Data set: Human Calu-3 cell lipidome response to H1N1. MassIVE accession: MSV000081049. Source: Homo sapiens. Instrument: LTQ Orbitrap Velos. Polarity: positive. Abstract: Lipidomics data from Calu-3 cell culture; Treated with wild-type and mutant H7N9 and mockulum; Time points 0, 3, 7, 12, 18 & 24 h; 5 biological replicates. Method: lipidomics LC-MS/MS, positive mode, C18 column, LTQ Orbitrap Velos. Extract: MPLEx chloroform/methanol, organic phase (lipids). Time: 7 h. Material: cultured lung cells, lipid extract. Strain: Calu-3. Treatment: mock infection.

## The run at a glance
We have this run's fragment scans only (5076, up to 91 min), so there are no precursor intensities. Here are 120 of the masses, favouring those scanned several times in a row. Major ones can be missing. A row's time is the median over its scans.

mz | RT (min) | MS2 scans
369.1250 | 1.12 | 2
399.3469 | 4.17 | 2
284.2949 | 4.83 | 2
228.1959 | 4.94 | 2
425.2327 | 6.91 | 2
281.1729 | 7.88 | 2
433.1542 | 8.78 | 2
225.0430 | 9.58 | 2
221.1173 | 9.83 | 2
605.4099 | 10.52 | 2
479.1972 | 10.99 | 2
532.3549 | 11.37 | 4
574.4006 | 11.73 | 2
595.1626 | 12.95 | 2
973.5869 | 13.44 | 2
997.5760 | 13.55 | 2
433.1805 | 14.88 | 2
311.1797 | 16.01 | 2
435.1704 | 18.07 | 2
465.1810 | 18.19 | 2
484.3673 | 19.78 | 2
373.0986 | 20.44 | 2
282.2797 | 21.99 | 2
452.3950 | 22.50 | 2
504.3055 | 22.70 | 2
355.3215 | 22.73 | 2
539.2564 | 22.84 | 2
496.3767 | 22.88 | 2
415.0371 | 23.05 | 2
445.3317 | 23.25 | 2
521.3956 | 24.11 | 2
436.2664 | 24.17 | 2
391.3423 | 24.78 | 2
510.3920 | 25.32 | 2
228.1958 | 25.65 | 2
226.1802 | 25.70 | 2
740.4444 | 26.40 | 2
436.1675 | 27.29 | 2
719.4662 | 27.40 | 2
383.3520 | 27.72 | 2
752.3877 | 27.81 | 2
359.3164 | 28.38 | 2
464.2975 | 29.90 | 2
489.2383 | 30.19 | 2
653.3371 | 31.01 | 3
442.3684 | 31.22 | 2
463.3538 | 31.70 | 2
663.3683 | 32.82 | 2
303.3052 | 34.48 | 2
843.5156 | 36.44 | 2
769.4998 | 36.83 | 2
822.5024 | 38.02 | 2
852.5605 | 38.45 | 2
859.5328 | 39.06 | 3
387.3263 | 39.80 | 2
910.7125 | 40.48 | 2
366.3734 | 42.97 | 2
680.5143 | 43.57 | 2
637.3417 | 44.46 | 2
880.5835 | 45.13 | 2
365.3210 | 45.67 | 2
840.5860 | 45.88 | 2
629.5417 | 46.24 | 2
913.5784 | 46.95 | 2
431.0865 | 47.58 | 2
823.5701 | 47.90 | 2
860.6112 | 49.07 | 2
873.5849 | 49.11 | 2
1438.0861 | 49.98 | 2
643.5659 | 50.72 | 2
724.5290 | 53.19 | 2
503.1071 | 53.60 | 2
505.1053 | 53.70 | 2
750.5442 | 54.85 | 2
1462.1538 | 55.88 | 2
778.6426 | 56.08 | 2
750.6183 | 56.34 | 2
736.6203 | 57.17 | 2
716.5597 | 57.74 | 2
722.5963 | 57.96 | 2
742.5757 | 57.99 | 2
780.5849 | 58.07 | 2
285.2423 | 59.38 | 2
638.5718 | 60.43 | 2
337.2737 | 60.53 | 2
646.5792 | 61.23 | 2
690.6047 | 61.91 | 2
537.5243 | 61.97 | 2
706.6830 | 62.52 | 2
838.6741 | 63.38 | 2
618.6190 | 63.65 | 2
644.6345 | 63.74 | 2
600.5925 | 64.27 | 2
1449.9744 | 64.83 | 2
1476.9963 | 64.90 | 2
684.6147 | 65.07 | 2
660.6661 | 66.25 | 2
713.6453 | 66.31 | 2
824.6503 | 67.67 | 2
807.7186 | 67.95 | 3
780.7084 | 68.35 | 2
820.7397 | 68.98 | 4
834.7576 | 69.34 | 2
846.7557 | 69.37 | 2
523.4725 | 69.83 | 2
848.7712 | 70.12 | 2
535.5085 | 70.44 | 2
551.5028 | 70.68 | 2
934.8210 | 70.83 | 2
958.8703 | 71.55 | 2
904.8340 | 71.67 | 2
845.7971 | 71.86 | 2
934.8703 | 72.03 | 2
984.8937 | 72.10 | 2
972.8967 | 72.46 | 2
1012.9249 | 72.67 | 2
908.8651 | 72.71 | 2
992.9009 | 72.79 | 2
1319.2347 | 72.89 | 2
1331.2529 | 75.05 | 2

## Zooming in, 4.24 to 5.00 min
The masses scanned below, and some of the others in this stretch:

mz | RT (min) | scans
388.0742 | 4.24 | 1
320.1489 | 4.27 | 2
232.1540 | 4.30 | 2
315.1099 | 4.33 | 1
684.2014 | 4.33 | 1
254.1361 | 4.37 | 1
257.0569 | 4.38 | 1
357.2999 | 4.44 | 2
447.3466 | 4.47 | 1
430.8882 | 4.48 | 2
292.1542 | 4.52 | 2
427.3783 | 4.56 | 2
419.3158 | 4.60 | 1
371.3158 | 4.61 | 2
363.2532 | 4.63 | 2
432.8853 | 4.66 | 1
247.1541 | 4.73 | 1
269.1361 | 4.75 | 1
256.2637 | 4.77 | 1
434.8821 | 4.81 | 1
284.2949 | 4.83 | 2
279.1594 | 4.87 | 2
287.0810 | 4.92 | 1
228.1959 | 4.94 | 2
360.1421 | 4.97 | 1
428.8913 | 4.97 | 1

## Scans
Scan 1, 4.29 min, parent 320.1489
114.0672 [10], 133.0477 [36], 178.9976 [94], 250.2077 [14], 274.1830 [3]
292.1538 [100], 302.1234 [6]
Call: The ion is C17H22NO5+. A better scan would help confirm this.
Assigned peaks:
  m/z 292.1538 C16H22NO4+ loss of CO

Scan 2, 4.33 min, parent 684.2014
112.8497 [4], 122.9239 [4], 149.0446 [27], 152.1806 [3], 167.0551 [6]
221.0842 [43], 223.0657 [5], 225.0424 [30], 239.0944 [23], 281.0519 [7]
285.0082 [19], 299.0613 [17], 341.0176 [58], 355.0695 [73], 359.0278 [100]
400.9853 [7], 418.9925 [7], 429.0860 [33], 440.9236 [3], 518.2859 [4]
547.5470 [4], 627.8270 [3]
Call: Likely siloxane background ion.

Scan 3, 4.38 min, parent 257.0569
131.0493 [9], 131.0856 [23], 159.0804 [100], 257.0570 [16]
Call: Mass differences fit H3PO4 to 159.0804. Small ions: 131.0856 C10H11+. Ranked ion formulas (unconfirmed): C11H14O5P+, score 0.43.

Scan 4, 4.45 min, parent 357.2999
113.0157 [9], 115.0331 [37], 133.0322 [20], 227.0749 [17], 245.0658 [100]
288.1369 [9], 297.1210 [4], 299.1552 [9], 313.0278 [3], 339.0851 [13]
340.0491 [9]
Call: The ion is C21H41O4+. A better scan would help confirm this. Some main peaks are unassigned, so the spectrum may be mixed.

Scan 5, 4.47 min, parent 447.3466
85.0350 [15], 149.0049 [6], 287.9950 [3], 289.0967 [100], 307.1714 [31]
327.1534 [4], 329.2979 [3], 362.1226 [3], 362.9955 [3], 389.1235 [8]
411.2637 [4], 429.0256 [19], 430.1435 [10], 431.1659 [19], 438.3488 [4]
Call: Best ion formula, uncertain: C28H47O4+. A better scan would help confirm this. Some main peaks are unassigned, so the spectrum may be mixed.

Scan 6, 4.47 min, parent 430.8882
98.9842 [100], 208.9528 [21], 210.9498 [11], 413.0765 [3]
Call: Likely inorganic or metal-containing ion.

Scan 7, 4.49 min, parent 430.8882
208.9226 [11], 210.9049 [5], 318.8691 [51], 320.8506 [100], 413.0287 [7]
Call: Likely inorganic or metal-containing ion.

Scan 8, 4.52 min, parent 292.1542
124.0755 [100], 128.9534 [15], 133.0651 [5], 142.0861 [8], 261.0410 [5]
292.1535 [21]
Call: Best ion formula, uncertain: C16H22NO4+.
Assigned peaks:
  m/z 292.1535 C16H22NO4+ (precursor)
  m/z 142.0861 C7H12NO2+ loss of C9H10O2
  m/z 133.0651 C9H9O+ loss of C7H13NO3
  m/z 124.0755 C7H10NO+ loss of C9H12O3

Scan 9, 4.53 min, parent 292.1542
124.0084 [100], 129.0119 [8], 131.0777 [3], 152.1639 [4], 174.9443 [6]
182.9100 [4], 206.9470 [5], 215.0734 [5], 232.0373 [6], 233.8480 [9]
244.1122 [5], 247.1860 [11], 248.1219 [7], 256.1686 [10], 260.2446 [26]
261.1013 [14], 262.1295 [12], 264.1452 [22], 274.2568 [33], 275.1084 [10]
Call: Best ion formula, uncertain: C16H22NO4+. A better scan would help confirm this. Some main peaks are unassigned, so the spectrum may be mixed.

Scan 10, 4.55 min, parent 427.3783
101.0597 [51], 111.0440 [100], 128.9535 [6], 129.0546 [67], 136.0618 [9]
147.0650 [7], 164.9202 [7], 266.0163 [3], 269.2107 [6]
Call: Likely formula C26H50O4 ([M+H]+, ion C26H51O4+).
Assigned peaks:
  m/z 269.2107 C16H29O3+ loss of C10H22O
  m/z 147.0650 C6H11O4+
  m/z 129.0546 C6H9O3+
  m/z 111.0440 C6H7O2+
  m/z 101.0597 C5H9O2+
Structure candidates for C26H50O4 [M+H]+, most likely first:
  bis(8-methylnonyl) hexanedioate, CC(C)CCCCCCCOC(=O)CCCCC(=O)OCCCCCCCC(C)C (0.21)
  didecyl hexanedioate, CCCCCCCCCCOC(=O)CCCCC(=O)OCCCCCCCCCC (0.08)
  bis(5-methyl-2-propan-2-ylhexyl) hexanedioate, CC(C)CCC(COC(=O)CCCCC(=O)OCC(CCC(C)C)C(C)C)C(C)C (0.03)
  other (0.68)

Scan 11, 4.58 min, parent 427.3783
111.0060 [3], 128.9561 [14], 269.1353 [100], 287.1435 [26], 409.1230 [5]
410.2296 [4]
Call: The ion is C26H51O4+. A better scan would help confirm this. Some main peaks are unassigned, so the spectrum may be mixed.

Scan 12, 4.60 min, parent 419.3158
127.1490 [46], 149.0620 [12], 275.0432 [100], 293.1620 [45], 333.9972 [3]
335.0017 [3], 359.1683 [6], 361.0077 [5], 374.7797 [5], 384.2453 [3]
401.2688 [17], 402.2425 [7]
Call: Best ion formula, uncertain: C26H43O4+. Some main peaks are unassigned, so the spectrum may be mixed.

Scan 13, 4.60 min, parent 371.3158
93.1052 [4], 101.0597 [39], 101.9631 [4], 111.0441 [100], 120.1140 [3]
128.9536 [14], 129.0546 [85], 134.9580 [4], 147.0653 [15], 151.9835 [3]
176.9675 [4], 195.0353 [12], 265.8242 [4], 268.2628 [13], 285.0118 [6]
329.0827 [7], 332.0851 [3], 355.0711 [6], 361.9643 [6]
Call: Best ion formula, uncertain: C22H43O4+. A better scan would help confirm this.
Assigned peaks:
  m/z 147.0653 C6H11O4+
  m/z 129.0546 C6H9O3+
  m/z 111.0441 C6H7O2+
  m/z 101.0597 C5H9O2+

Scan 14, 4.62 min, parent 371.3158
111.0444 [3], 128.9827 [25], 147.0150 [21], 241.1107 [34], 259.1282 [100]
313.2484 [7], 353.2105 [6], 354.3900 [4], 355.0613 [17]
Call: Best ion formula, uncertain: C22H43O4+. A better scan would help confirm this. Some main peaks are unassigned, so the spectrum may be mixed.

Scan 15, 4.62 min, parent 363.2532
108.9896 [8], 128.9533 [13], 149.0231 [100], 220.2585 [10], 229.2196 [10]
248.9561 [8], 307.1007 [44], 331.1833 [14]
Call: [M+H]+ of C22H34O4; a weak lead is Diheptyl phthalate, CCCCCCCOC(=O)c1ccccc1C(=O)OCCCCCCC or something close to it.
Assigned peaks:
  m/z 149.0231 C8H5O3+
Structure candidates for C22H34O4 [M+H]+, most likely first:
  Diheptyl phthalate, CCCCCCCOC(=O)c1ccccc1C(=O)OCCCCCCC (0.17)
  Diisoheptyl phthalate, CC(C)CCCCOC(=O)c1ccccc1C(=O)OCCCCC(C)C (0.06)
  other (0.77)

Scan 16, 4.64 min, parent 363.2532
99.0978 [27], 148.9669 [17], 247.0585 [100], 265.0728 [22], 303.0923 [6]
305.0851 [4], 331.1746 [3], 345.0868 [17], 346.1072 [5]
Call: The ion is C22H35O4+. A better scan would help confirm this. Some main peaks are unassigned, so the spectrum may be mixed.

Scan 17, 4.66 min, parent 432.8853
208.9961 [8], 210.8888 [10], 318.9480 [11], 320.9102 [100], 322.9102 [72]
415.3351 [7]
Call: Likely inorganic or metal-containing ion. A better scan would help confirm this.

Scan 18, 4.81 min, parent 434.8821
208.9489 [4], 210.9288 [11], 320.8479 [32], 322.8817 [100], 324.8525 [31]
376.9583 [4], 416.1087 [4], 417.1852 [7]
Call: Likely inorganic or metal-containing ion. A better scan would help confirm this.

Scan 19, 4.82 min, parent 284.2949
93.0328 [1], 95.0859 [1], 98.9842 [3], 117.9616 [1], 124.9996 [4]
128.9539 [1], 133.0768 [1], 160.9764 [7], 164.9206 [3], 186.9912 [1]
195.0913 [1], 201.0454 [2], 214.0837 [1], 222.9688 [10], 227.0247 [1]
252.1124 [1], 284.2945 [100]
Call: Likely inorganic or metal-containing ion.

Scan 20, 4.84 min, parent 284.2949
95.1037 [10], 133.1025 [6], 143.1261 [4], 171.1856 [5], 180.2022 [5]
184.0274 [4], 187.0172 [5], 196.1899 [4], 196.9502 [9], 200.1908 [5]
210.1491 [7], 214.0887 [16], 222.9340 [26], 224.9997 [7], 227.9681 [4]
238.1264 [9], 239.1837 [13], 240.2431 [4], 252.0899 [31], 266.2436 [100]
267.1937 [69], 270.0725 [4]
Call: Best ion formula, uncertain: C18H38NO+. Some main peaks are unassigned, so the spectrum may be mixed.

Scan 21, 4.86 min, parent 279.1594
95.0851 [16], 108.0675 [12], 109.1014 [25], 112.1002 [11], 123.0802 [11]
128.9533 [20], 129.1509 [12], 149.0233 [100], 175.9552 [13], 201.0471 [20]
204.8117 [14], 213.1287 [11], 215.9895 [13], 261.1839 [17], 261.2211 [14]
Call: Likely formula C16H22O4 ([M+H]+, ion C16H23O4+).

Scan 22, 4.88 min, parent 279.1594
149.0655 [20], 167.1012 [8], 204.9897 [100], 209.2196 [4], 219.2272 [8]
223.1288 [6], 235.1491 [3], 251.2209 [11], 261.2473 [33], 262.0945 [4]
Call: The ion is C16H23O4+. A better scan would help confirm this. Some main peaks are unassigned, so the spectrum may be mixed.

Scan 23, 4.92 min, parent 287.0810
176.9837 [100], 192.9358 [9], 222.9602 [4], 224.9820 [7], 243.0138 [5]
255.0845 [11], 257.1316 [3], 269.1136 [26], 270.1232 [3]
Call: Best ion formula, uncertain: C9H21O6P2+. A better scan would help confirm this. Some main peaks are unassigned, so the spectrum may be mixed.

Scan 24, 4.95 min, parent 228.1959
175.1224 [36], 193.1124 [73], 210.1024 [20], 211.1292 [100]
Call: The ion is C13H26NO2+. A better scan would help confirm this. Some main peaks are unassigned, so the spectrum may be mixed.

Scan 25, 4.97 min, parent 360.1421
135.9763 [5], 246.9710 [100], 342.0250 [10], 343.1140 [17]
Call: Best ion formula, uncertain: C17H23NNaO6+. A better scan would help confirm this. Some main peaks are unassigned, so the spectrum may be mixed.

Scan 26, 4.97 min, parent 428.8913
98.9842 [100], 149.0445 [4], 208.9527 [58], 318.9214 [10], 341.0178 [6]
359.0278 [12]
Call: Likely Tris(1,3-dichloro-2-propyl) phosphate, O=P(OC(CCl)CCl)(OC(CCl)CCl)OC(CCl)CCl or a close isomer (C9H15Cl6O4P, [M+H]+). Likely class: Organic phosphoric acids and derivatives.
Assigned peaks:
  m/z 208.9527 C3H8Cl2O4P+
Structure candidates for C9H15Cl6O4P [M+H]+, most likely first:
  Tris(1,3-dichloro-2-propyl) phosphate, O=P(OC(CCl)CCl)(OC(CCl)CCl)OC(CCl)CCl (0.40)
  other (0.60)

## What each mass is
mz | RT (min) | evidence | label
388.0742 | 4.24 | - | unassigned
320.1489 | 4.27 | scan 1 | probably C17H22NO5+
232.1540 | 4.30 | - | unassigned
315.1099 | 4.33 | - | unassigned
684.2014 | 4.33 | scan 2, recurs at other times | probably a siloxane background ion (perhaps background, or a peak's tail)
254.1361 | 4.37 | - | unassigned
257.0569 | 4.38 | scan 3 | unassigned
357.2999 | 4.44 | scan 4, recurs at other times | probably C21H41O4+ (the spectrum may be mixed) (perhaps background, or a peak's tail)
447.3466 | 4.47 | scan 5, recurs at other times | tentatively C28H47O4+ (the spectrum may be mixed) (perhaps background, or a peak's tail)
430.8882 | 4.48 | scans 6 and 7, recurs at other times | probably an inorganic or metal-containing ion (perhaps background, or a peak's tail)
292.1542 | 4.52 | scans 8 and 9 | tentatively C16H22NO4+
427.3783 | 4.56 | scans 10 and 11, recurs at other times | probably C26H50O4 [M+H]+ (perhaps background, or a peak's tail)
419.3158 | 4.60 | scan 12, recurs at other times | tentatively C26H43O4+ (the spectrum may be mixed) (perhaps background, or a peak's tail)
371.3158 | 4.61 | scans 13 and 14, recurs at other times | tentatively C22H43O4+ (perhaps background, or a peak's tail)
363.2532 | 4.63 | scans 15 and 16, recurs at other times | tentatively Diheptyl phthalate or an isomer, C22H34O4 [M+H]+, usually a lab contaminant (perhaps background, or a peak's tail)
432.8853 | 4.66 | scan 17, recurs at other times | probably an inorganic or metal-containing ion (perhaps background, or a peak's tail)
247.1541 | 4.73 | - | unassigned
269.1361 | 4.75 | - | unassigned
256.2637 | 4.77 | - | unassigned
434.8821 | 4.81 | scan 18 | probably an inorganic or metal-containing ion
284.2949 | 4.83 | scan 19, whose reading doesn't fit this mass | unassigned
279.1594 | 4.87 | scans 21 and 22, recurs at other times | probably C16H22O4 [M+H]+ (perhaps background, or a peak's tail)
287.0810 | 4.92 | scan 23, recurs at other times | tentatively C9H21O6P2+ (the spectrum may be mixed) (perhaps background, or a peak's tail)
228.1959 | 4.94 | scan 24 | probably C13H26NO2+ (the spectrum may be mixed)
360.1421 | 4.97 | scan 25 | tentatively C17H23NNaO6+ (the spectrum may be mixed)
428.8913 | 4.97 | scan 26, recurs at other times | likely Tris(1,3-dichloro-2-propyl) phosphate or an isomer, C9H15Cl6O4P [M+H]+, usually a lab contaminant (perhaps background, or a peak's tail)